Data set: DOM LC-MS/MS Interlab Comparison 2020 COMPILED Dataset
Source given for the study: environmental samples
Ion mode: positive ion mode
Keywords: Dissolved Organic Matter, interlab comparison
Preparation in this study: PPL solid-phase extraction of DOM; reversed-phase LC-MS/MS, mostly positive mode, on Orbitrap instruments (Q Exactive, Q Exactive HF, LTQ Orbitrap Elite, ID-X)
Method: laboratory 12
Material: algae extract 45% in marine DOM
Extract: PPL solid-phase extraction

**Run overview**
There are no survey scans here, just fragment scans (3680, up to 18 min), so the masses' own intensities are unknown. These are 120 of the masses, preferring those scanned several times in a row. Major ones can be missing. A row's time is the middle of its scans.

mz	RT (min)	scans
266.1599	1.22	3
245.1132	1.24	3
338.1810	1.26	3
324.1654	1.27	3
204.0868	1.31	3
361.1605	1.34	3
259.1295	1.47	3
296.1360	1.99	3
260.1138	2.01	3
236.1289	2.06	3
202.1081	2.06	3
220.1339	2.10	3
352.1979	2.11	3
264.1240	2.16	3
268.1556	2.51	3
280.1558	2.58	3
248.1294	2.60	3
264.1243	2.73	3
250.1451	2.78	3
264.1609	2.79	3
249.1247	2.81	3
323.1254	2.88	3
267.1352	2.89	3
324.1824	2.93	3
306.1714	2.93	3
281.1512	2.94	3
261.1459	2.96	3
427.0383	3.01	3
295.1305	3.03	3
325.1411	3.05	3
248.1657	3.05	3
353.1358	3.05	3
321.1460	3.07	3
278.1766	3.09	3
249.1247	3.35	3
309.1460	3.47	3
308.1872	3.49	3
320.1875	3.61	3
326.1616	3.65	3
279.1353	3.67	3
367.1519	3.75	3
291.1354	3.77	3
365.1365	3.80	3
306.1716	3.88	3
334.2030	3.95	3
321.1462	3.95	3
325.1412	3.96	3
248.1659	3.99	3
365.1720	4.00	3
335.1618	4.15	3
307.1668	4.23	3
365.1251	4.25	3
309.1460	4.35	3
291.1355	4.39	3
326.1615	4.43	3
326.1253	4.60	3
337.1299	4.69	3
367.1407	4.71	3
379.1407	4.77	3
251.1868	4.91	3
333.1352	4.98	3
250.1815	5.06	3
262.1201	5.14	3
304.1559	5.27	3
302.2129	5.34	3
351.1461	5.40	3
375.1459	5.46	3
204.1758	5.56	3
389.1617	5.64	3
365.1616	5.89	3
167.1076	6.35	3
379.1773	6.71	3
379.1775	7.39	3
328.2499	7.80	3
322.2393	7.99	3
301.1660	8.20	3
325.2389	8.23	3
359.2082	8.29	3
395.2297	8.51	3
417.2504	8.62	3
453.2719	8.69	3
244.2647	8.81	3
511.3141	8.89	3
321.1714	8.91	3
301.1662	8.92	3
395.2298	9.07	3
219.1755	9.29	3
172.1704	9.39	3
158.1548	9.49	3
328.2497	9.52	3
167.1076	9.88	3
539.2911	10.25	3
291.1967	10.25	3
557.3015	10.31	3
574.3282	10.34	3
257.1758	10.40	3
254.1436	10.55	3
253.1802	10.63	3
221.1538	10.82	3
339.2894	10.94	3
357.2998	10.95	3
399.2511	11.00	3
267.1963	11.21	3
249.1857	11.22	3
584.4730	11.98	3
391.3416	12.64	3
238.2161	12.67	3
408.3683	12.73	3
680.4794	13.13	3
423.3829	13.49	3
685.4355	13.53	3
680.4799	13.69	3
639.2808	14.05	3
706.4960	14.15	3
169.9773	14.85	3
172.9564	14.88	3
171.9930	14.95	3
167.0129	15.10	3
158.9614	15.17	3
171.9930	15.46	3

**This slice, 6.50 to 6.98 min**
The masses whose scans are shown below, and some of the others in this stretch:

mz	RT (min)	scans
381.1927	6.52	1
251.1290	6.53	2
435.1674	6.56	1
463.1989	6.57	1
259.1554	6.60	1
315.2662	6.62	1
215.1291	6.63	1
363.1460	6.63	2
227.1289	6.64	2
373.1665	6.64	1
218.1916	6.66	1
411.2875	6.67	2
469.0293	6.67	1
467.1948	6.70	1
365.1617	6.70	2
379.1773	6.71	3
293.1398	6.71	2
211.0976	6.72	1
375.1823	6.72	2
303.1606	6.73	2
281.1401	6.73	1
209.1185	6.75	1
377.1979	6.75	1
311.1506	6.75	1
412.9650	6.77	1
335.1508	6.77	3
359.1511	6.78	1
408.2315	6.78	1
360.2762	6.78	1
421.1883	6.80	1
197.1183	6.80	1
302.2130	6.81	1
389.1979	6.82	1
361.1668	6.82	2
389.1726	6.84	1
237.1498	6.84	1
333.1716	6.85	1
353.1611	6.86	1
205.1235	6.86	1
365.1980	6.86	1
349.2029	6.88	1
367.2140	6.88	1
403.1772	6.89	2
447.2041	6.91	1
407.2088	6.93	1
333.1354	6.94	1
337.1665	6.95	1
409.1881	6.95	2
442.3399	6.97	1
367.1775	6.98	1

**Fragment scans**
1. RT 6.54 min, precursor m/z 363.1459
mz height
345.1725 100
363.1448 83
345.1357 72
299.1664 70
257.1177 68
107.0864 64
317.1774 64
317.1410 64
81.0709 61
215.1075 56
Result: Likely formula C19H22O7 ([M+H]+, ion C19H23O7+).
Candidates for C19H22O7 [M+H]+, with the chance of each:
  Nagilactone C, CC(C)c1oc(=O)cc2c1C(O)C1OC(=O)C3(C)C(O)C4OC4C2(C)C13 14%
  CC1C(=O)OC2CC34C5OC(=O)C3(OC3OC(=O)C(C)C34C(C)C5C)C21 4%
  none of these 82%
Assigned peaks:
  363.1448 precursor
  345.1357 C19H21O6+ (loss of H2O)
  317.1410 C18H21O5+ (loss of CH2O2)
  257.1177 C16H17O3+
  215.1075 C14H15O2+
  107.0864 C8H11+
  81.0709 C6H9+

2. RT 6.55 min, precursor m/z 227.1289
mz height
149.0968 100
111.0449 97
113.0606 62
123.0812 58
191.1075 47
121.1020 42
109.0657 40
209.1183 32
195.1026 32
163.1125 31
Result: Likely formula C12H18O4 ([M+H]+, ion C12H19O4+).
Assigned peaks:
  209.1183 C12H17O3+ (loss of H2O)
  195.1026 C11H15O3+ (loss of CH4O)
  191.1075 C12H15O2+ (loss of 2 H2O)
  163.1125 C11H15O+ (loss of CH2O2 + H2O)
  149.0968 C10H13O+ (loss of C2H6O3)
  113.0606 C6H9O2+
  111.0449 C6H7O2+
  109.0657 C7H9O+

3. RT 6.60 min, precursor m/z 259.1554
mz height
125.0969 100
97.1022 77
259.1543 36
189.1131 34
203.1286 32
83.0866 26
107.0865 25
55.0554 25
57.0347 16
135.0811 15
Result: Composition C13H23O5+; not identified further.
Assigned peaks:
  259.1543 precursor
  203.1286 C10H19O4+ (loss of C3H4O)
  189.1131 C9H17O4+ (loss of C4H6O)
  125.0969 C8H13O+
  107.0865 C8H11+
  97.1022 C7H13+
  83.0866 C6H11+
  57.0347 C3H5O+
  55.0554 C4H7+

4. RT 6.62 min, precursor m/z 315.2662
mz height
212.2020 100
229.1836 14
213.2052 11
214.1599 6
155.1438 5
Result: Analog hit: Lauramidopropyl betaine | CCCCCCCCCCCC(=O)NCCC[N+](C)(C)CC(=O)O | [M]+ | delta -28.0313 | -C2H4. Ion formula C17H35N2O3+. The scaffold is a hypothesis.
Assigned peaks:
  212.2020 C13H26NO+

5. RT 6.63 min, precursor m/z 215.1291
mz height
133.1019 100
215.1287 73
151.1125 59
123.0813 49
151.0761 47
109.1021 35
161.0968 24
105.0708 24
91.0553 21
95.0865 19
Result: Likely formula C11H18O4 ([M+H]+, ion C11H19O4+).
Assigned peaks:
  215.1287 precursor
  161.0968 C11H13O+ (loss of 3 H2O)
  151.1125 C10H15O+ (loss of CH2O2 + H2O)
  151.0761 C9H11O2+
  109.1021 C8H13+
  105.0708 C8H9+
  95.0865 C7H11+
  91.0553 C7H7+

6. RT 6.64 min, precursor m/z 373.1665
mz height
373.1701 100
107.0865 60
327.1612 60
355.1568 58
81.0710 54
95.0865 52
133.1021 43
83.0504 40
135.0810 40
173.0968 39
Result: Composition C21H25O6+; not identified further.
Assigned peaks:
  373.1701 precursor
  355.1568 C21H23O5+ (loss of H2O)
  327.1612 C20H23O4+ (loss of CH2O2)
  173.0968 C12H13O+
  107.0865 C8H11+
  95.0865 C7H11+
  83.0504 C5H7O+
  81.0710 C6H9+

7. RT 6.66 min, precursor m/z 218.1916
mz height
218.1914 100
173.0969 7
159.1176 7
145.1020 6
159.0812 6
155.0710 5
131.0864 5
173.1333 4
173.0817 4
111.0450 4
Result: Tentative composition C15H24N+.

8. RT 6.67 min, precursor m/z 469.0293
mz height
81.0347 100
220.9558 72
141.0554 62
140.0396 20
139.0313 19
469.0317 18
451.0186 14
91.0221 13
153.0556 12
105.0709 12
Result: Losses from the precursor: H2O to 451.0186. Fragments with one fitting formula: 105.0709 C8H9+, 81.0347 C5H5O+. No confident formula. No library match.

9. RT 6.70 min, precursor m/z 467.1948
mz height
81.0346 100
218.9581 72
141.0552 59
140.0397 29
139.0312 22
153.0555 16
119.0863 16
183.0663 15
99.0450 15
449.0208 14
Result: Likely formula C23H30O10 ([M+H]+, ion C23H31O10+).
Assigned peaks:
  183.0663 C9H11O4+
  153.0555 C8H9O3+
  141.0552 C7H9O3+
  119.0863 C9H11+
  99.0450 C5H7O2+
  81.0346 C5H5O+

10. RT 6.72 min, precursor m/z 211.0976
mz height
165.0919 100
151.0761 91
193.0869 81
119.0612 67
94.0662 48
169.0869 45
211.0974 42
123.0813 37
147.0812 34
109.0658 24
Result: Composition C11H15O4+; not identified further.
Assigned peaks:
  211.0974 precursor
  193.0869 C11H13O3+ (loss of H2O)
  169.0869 C9H13O3+ (loss of C2H2O)
  165.0919 C10H13O2+ (loss of CH2O2)
  151.0761 C9H11O2+ (loss of C2H4O2)
  147.0812 C10H11O+ (loss of CH2O2 + H2O)
  109.0658 C7H9O+

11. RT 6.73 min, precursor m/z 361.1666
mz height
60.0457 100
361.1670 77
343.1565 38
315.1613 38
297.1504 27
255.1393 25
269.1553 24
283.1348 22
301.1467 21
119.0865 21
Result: Likely formula C20H24O6 ([M+H]+, ion C20H25O6+).
Assigned peaks:
  361.1670 precursor
  343.1565 C20H23O5+ (loss of H2O)
  315.1613 C19H23O4+ (loss of CH2O2)
  301.1467 C18H21O4+ (loss of C2H4O2)
  297.1504 C19H21O3+ (loss of CH2O2 + H2O)
  283.1348 C18H19O3+ (loss of C2H6O3)
  269.1553 C18H21O2+ (loss of C2H4O4)
  255.1393 C17H19O2+
  119.0865 C9H11+

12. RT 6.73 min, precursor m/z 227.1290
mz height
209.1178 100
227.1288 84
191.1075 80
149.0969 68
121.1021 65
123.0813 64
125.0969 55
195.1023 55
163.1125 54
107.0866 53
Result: Likely formula C12H18O4 ([M+H]+, ion C12H19O4+).
Assigned peaks:
  227.1288 precursor
  209.1178 C12H17O3+ (loss of H2O)
  195.1023 C11H15O3+ (loss of CH4O)
  191.1075 C12H15O2+ (loss of 2 H2O)
  163.1125 C11H15O+ (loss of CH2O2 + H2O)
  149.0969 C10H13O+ (loss of C2H6O3)
  125.0969 C8H13O+
  107.0866 C8H11+

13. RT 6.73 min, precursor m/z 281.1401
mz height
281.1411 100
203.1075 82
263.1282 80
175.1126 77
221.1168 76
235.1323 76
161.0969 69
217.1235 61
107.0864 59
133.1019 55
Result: Composition C15H21O5+; not identified further.
Assigned peaks:
  281.1411 precursor
  263.1282 C15H19O4+ (loss of H2O)
  217.1235 C14H17O2+ (loss of CH2O2 + H2O)
  203.1075 C13H15O2+ (loss of C2H6O3)
  175.1126 C12H15O+
  161.0969 C11H13O+
  107.0864 C8H11+

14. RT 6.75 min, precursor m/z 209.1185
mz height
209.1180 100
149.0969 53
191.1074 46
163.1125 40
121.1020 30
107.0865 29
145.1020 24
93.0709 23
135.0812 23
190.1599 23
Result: Composition C12H17O3+; not identified further.
Assigned peaks:
  209.1180 precursor
  191.1074 C12H15O2+ (loss of H2O)
  163.1125 C11H15O+ (loss of CH2O2)
  149.0969 C10H13O+ (loss of C2H4O2)
  145.1020 C11H13+ (loss of CH2O2 + H2O)
  107.0865 C8H11+
  93.0709 C7H9+

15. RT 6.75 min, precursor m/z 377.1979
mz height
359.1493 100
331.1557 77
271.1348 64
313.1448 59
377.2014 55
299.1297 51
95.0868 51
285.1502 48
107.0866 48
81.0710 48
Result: Likely formula C21H28O6 ([M+H]+, ion C21H29O6+).
Assigned peaks:
  377.2014 precursor
  331.1557 C19H23O5+ (loss of C2H6O)
  313.1448 C19H21O4+
  299.1297 C18H19O4+
  285.1502 C18H21O3+ (loss of C3H8O3)
  271.1348 C17H19O3+
  107.0866 C8H11+
  95.0868 C7H11+
  81.0710 C6H9+

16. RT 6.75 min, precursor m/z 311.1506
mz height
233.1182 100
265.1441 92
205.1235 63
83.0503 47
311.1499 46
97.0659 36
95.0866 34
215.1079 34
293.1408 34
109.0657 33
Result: Likely formula C16H22O6 ([M+H]+, ion C16H23O6+).
Assigned peaks:
  311.1499 precursor
  293.1408 C16H21O5+ (loss of H2O)
  265.1441 C15H21O4+ (loss of CH2O2)
  233.1182 C14H17O3+ (loss of C2H6O3)
  215.1079 C14H15O2+
  205.1235 C13H17O2+
  109.0657 C7H9O+
  97.0659 C6H9O+
  95.0866 C7H11+
  83.0503 C5H7O+

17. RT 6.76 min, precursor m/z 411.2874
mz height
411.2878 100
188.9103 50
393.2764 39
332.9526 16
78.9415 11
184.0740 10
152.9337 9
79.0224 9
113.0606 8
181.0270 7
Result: Tentative composition C22H39N2O5+. A better scan would help confirm this.

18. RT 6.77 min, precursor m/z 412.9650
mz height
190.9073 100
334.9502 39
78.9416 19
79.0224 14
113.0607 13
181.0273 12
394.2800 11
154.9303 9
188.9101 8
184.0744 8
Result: Fragments with one fitting formula: 113.0607 C6H9O2+. No confident formula. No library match.

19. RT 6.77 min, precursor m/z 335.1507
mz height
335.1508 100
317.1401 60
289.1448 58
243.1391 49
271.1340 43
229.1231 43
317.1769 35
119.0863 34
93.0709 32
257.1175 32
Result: Composition C18H23O6+; not identified further.
Assigned peaks:
  335.1508 precursor
  317.1401 C18H21O5+ (loss of H2O)
  289.1448 C17H21O4+ (loss of CH2O2)
  271.1340 C17H19O3+ (loss of CH2O2 + H2O)
  257.1175 C16H17O3+ (loss of C2H6O3)
  243.1391 C16H19O2+ (loss of C2H4O4)
  229.1231 C15H17O2+
  119.0863 C9H11+
  93.0709 C7H9+

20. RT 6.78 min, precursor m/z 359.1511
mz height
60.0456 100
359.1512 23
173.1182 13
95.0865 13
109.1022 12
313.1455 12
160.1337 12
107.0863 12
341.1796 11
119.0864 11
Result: Likely formula C20H22O6 ([M+H]+, ion C20H23O6+).

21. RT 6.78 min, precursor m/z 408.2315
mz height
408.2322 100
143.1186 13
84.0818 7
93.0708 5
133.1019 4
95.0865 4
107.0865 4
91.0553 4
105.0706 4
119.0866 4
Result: Fragments with one fitting formula: 119.0866 C9H11+, 107.0865 C8H11+, 105.0706 C8H9+, 95.0865 C7H11+, 93.0708 C7H9+, 91.0553 C7H7+, 84.0818 C5H10N+. Tentative formulas, best first: C24H30N3O3+ 0.09. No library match.

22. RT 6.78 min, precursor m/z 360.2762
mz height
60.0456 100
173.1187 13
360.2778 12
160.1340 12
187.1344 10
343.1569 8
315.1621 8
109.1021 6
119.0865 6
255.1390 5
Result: Likely formula C19H37NO5 ([M+H]+, ion C19H38NO5+).
Assigned peaks:
  360.2778 precursor
  187.1344 C10H19O3+
  173.1187 C9H17O3+
  160.1340 C8H18NO2+
  119.0865 C9H11+
  109.1021 C8H13+
  60.0456 C2H6NO+

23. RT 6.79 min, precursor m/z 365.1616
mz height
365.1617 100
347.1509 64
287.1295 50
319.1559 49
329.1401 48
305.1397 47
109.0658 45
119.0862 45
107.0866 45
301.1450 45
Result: Likely formula C19H24O7 ([M+H]+, ion C19H25O7+).
Assigned peaks:
  365.1617 precursor
  347.1509 C19H23O6+ (loss of H2O)
  329.1401 C19H21O5+ (loss of 2 H2O)
  319.1559 C18H23O5+ (loss of CH2O2)
  305.1397 C17H21O5+ (loss of C2H4O2)
  301.1450 C18H21O4+ (loss of CH2O2 + H2O)
  287.1295 C17H19O4+ (loss of C2H6O3)
  119.0862 C9H11+
  109.0658 C7H9O+
  107.0866 C8H11+

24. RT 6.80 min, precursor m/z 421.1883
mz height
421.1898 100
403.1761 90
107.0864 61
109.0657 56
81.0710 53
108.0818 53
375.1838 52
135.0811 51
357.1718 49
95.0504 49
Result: Likely formula C22H28O8 ([M+H]+, ion C22H29O8+).
Assigned peaks:
  421.1898 precursor
  403.1761 C22H27O7+ (loss of H2O)
  375.1838 C21H27O6+ (loss of CH2O2)
  357.1718 C21H25O5+ (loss of CH2O2 + H2O)
  109.0657 C7H9O+
  107.0864 C8H11+
  95.0504 C6H7O+
  81.0710 C6H9+

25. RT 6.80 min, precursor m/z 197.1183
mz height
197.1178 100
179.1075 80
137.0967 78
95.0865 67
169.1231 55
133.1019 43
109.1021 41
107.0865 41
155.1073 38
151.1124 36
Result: Composition C11H17O3+; not identified further.
Assigned peaks:
  197.1178 precursor
  179.1075 C11H15O2+ (loss of H2O)
  169.1231 C10H17O2+ (loss of CO)
  155.1073 C9H15O2+ (loss of C2H2O)
  151.1124 C10H15O+ (loss of CH2O2)
  137.0967 C9H13O+ (loss of C2H4O2)
  109.1021 C8H13+ (loss of C3H4O3)
  107.0865 C8H11+ (loss of C3H6O3)
  95.0865 C7H11+

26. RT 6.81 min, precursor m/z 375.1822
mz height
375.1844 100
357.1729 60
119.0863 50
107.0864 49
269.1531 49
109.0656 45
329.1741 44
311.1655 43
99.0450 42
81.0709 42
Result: Composition C21H27O6+; not identified further.
Assigned peaks:
  375.1844 precursor
  357.1729 C21H25O5+ (loss of H2O)
  311.1655 C20H23O3+ (loss of CH2O2 + H2O)
  119.0863 C9H11+
  109.0656 C7H9O+
  107.0864 C8H11+
  99.0450 C5H7O2+
  81.0709 C6H9+

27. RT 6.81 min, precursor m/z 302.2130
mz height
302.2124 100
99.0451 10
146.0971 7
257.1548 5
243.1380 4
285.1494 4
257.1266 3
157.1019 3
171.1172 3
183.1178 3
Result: Tentative composition C19H28NO2+.
Assigned peaks:
  302.2124 precursor
  257.1548 C17H21O2+ (loss of C2H7N)
  243.1380 C16H19O2+ (loss of C3H9N)
  183.1178 C14H15+
  171.1172 C13H15+
  157.1019 C12H13+
  146.0971 C10H12N+
  99.0451 C5H7O2+

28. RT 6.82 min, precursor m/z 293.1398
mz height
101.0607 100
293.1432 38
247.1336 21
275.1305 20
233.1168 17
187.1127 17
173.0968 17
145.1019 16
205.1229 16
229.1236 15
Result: Composition C16H21O5+; not identified further.
Assigned peaks:
  293.1432 precursor
  275.1305 C16H19O4+ (loss of H2O)
  247.1336 C15H19O3+ (loss of CH2O2)
  229.1236 C15H17O2+ (loss of CH2O2 + H2O)
  205.1229 C13H17O2+ (loss of C3H4O3)
  187.1127 C13H15O+
  173.0968 C12H13O+
  145.1019 C11H13+
  101.0607 C5H9O2+

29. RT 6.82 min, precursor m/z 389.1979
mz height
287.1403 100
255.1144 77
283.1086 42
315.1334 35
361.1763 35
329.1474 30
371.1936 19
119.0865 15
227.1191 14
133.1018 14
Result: Likely formula C22H28O6 ([M+H]+, ion C22H29O6+).

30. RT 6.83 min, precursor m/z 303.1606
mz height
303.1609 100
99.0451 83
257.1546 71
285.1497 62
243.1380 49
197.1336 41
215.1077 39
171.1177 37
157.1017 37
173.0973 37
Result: Composition C18H23O4+; not identified further.
Assigned peaks:
  303.1609 precursor
  285.1497 C18H21O3+ (loss of H2O)
  257.1546 C17H21O2+ (loss of CH2O2)
  243.1380 C16H19O2+ (loss of C2H4O2)
  215.1077 C14H15O2+ (loss of C4H8O2)
  197.1336 C15H17+
  173.0973 C12H13O+
  171.1177 C13H15+
  157.1017 C12H13+
  99.0451 C5H7O2+

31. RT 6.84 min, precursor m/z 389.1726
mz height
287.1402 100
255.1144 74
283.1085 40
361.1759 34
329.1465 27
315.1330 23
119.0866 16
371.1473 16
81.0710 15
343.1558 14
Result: Tentative composition C20H25N2O6+.
Candidates for C20H24N2O6 [M+H]+, with the chance of each:
  COC(=O)CCc1c(-c2[nH]c(C=O)c(C)c2CCC(=O)OC)[nH]c(C=O)c1C 9%
  COC(=O)CCc1c(C=O)[nH]c(-c2[nH]c(C=O)c(CCC(=O)OC)c2C)c1C 9%
  none of these 82%
Assigned peaks:
  361.1759 C19H25N2O5+ (loss of CO)
  287.1402 C16H19N2O3+
  283.1085 C16H15N2O3+
  255.1144 C15H15N2O2+
  119.0866 C9H11+
  81.0710 C6H9+

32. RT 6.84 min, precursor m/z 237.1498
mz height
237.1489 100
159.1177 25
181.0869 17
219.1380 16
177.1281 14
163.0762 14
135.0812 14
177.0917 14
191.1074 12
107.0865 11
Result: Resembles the [M+H-H2O]+ spectrum of Walleminone (C=C1CC(O)C(O)C(C)C(=O)CC2C1CC2(C)C, m/z 235.1693); the precursor differs by +O -CH2. Ion formula C14H21O3+. The formula is firmer than the structure.
Assigned peaks:
  237.1489 precursor
  219.1380 C14H19O2+ (loss of H2O)
  181.0869 C10H13O3+ (loss of C4H8)
  177.1281 C12H17O+ (loss of C2H4O2)
  177.0917 C11H13O2+ (loss of C3H8O)
  163.0762 C10H11O2+ (loss of C4H10O)
  159.1177 C12H15+ (loss of C2H6O3)
  107.0865 C8H11+

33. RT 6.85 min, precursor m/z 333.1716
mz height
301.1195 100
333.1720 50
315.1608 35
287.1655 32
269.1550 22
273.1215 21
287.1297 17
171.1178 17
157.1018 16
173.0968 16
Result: Likely formula C19H24O5 ([M+H]+, ion C19H25O5+). A better scan would help confirm this.
Assigned peaks:
  333.1720 precursor
  315.1608 C19H23O4+ (loss of H2O)
  287.1655 C18H23O3+ (loss of CH2O2)
  287.1297 C17H19O4+ (loss of C2H6O)
  269.1550 C18H21O2+ (loss of CH2O2 + H2O)
  173.0968 C12H13O+
  171.1178 C13H15+
  157.1018 C12H13+

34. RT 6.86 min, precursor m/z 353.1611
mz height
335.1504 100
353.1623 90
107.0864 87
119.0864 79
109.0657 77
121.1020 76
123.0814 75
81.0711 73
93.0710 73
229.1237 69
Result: Likely formula C18H24O7 ([M+H]+, ion C18H25O7+).
Candidates for C18H24O7 [M+H]+, with the chance of each:
  CC1C(=O)OC2CC34C5CC(C(C)(C)C)C3C(O)OC4(C(=O)O5)C21O 15%
  CC1C2OC3=C(C(=O)OC3(C)O)C(=O)C1(C)C1CCCCC1(O)C2O 11%
  C=C(C)C1C2OC(=O)C1C1(O)C3OC3C3(CCC(C)(O)O3)C1(C)C2O 8%
  none of these 66%
Assigned peaks:
  353.1623 precursor
  335.1504 C18H23O6+ (loss of H2O)
  229.1237 C15H17O2+
  119.0864 C9H11+
  109.0657 C7H9O+
  107.0864 C8H11+
  93.0710 C7H9+
  81.0711 C6H9+

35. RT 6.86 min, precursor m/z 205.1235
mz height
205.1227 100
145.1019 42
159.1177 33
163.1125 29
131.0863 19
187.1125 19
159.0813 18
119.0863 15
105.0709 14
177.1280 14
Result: Composition C13H17O2+; not identified further.
Assigned peaks:
  205.1227 precursor
  187.1125 C13H15O+ (loss of H2O)
  177.1280 C12H17O+ (loss of CO)
  163.1125 C11H15O+ (loss of C2H2O)
  159.1177 C12H15+ (loss of CH2O2)
  159.0813 C11H11O+ (loss of C2H6O)
  145.1019 C11H13+ (loss of C2H4O2)
  131.0863 C10H11+ (loss of C3H6O2)
  119.0863 C9H11+ (loss of C4H6O2)
  105.0709 C8H9+

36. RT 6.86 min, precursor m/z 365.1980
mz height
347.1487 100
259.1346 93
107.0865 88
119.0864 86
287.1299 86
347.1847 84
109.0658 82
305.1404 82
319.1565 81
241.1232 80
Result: Likely formula C20H28O6 ([M+H]+, ion C20H29O6+).
Assigned peaks:
  319.1565 C18H23O5+ (loss of C2H6O)
  305.1404 C17H21O5+ (loss of C3H8O)
  287.1299 C17H19O4+
  259.1346 C16H19O3+
  119.0864 C9H11+
  109.0658 C7H9O+
  107.0865 C8H11+

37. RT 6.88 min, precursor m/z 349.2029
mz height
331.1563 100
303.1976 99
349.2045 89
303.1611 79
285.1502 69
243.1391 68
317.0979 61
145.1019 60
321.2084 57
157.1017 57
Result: Likely formula C20H28O5 ([M+H]+, ion C20H29O5+).
Assigned peaks:
  349.2045 precursor
  321.2084 C19H29O4+ (loss of CO)
  303.1976 C19H27O3+ (loss of CH2O2)
  303.1611 C18H23O4+ (loss of C2H6O)
  285.1502 C18H21O3+
  243.1391 C16H19O2+
  157.1017 C12H13+
  145.1019 C11H13+

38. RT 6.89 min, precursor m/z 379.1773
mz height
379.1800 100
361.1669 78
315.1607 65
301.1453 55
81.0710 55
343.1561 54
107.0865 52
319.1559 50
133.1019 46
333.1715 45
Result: Likely formula C20H26O7 ([M+H]+, ion C20H27O7+).
Candidates for C20H26O7 [M+H]+, with the chance of each:
  CC1COC2CC34C5CC(C(C)(C)C)C36CC(=O)OC6OC4(C(=O)O5)C12O 6%
  CC1COC2C1C13OC4OC(=O)CC45C(C(C)(C)C)CC(OC1=O)C35C2O 6%
  none of these 88%
Assigned peaks:
  379.1800 precursor
  361.1669 C20H25O6+ (loss of H2O)
  343.1561 C20H23O5+ (loss of 2 H2O)
  333.1715 C19H25O5+ (loss of CH2O2)
  319.1559 C18H23O5+ (loss of C2H4O2)
  315.1607 C19H23O4+ (loss of CH2O2 + H2O)
  301.1453 C18H21O4+ (loss of C2H6O3)
  107.0865 C8H11+
  81.0710 C6H9+

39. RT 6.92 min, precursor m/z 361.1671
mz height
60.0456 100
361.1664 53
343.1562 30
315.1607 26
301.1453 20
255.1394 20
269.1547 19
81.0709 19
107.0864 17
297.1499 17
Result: Likely formula C20H24O6 ([M+H]+, ion C20H25O6+).
Assigned peaks:
  361.1664 precursor
  343.1562 C20H23O5+ (loss of H2O)
  315.1607 C19H23O4+ (loss of CH2O2)
  301.1453 C18H21O4+ (loss of C2H4O2)
  297.1499 C19H21O3+ (loss of CH2O2 + H2O)
  269.1547 C18H21O2+ (loss of C2H4O4)
  255.1394 C17H19O2+
  107.0864 C8H11+
  81.0709 C6H9+

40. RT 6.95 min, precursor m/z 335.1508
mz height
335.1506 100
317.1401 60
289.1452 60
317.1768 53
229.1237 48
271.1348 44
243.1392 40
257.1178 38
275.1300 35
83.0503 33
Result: Composition C18H23O6+; not identified further.
Assigned peaks:
  335.1506 precursor
  317.1401 C18H21O5+ (loss of H2O)
  289.1452 C17H21O4+ (loss of CH2O2)
  275.1300 C16H19O4+ (loss of C2H4O2)
  271.1348 C17H19O3+ (loss of CH2O2 + H2O)
  257.1178 C16H17O3+ (loss of C2H6O3)
  243.1392 C16H19O2+ (loss of C2H4O4)
  229.1237 C15H17O2+
  83.0503 C5H7O+

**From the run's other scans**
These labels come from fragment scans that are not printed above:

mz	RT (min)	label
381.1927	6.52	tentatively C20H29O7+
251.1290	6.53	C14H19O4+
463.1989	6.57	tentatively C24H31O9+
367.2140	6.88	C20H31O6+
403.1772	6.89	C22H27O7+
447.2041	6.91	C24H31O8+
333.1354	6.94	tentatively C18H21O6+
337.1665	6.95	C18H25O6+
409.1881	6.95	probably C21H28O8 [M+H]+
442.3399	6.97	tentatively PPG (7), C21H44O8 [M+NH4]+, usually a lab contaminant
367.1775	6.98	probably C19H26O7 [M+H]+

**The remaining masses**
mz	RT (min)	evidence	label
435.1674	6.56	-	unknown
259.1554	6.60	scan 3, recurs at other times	C13H23O5+ (perhaps background, or a peak's tail)
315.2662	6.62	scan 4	C17H35N2O3+
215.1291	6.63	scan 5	probably C11H18O4 [M+H]+
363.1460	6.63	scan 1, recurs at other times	probably C19H22O7 [M+H]+ (perhaps background, or a peak's tail)
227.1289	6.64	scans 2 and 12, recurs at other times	probably C12H18O4 [M+H]+ (perhaps background, or a peak's tail)
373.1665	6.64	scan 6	C21H25O6+
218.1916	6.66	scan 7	tentatively C15H24N+
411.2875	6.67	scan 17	tentatively C22H39N2O5+
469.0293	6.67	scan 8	unknown
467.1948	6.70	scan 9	probably C23H30O10 [M+H]+
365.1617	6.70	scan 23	probably C19H24O7 [M+H]+
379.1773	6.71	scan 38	probably C20H26O7 [M+H]+
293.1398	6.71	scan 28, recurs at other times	C16H21O5+ (perhaps background, or a peak's tail)
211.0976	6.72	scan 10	C11H15O4+
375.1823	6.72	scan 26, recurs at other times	C21H27O6+ (perhaps background, or a peak's tail)
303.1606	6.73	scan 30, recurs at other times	C18H23O4+ (perhaps background, or a peak's tail)
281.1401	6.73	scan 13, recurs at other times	C15H21O5+ (perhaps background, or a peak's tail)
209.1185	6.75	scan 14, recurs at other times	C12H17O3+ (perhaps background, or a peak's tail)
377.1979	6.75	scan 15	probably C21H28O6 [M+H]+
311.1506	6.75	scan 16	probably C16H22O6 [M+H]+
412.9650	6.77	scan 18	unknown
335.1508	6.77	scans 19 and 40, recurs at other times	C18H23O6+ (perhaps background, or a peak's tail)
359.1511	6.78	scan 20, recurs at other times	probably C20H22O6 [M+H]+ (perhaps background, or a peak's tail)
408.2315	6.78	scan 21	unknown
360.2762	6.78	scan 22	probably C19H37NO5 [M+H]+
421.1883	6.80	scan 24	probably C22H28O8 [M+H]+
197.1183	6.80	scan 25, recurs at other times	C11H17O3+ (perhaps background, or a peak's tail)
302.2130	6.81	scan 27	tentatively C19H28NO2+
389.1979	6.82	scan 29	probably C22H28O6 [M+H]+
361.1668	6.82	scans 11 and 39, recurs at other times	probably C20H24O6 [M+H]+ (perhaps background, or a peak's tail)
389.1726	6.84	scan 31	tentatively C20H25N2O6+
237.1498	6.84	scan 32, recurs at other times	C14H21O3+ (perhaps background, or a peak's tail)
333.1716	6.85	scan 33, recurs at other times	probably C19H24O5 [M+H]+ (perhaps background, or a peak's tail)
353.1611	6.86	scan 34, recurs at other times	probably C18H24O7 [M+H]+ (perhaps background, or a peak's tail)
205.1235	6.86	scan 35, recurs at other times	C13H17O2+ (perhaps background, or a peak's tail)
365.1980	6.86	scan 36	probably C20H28O6 [M+H]+
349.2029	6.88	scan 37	probably C20H28O5 [M+H]+
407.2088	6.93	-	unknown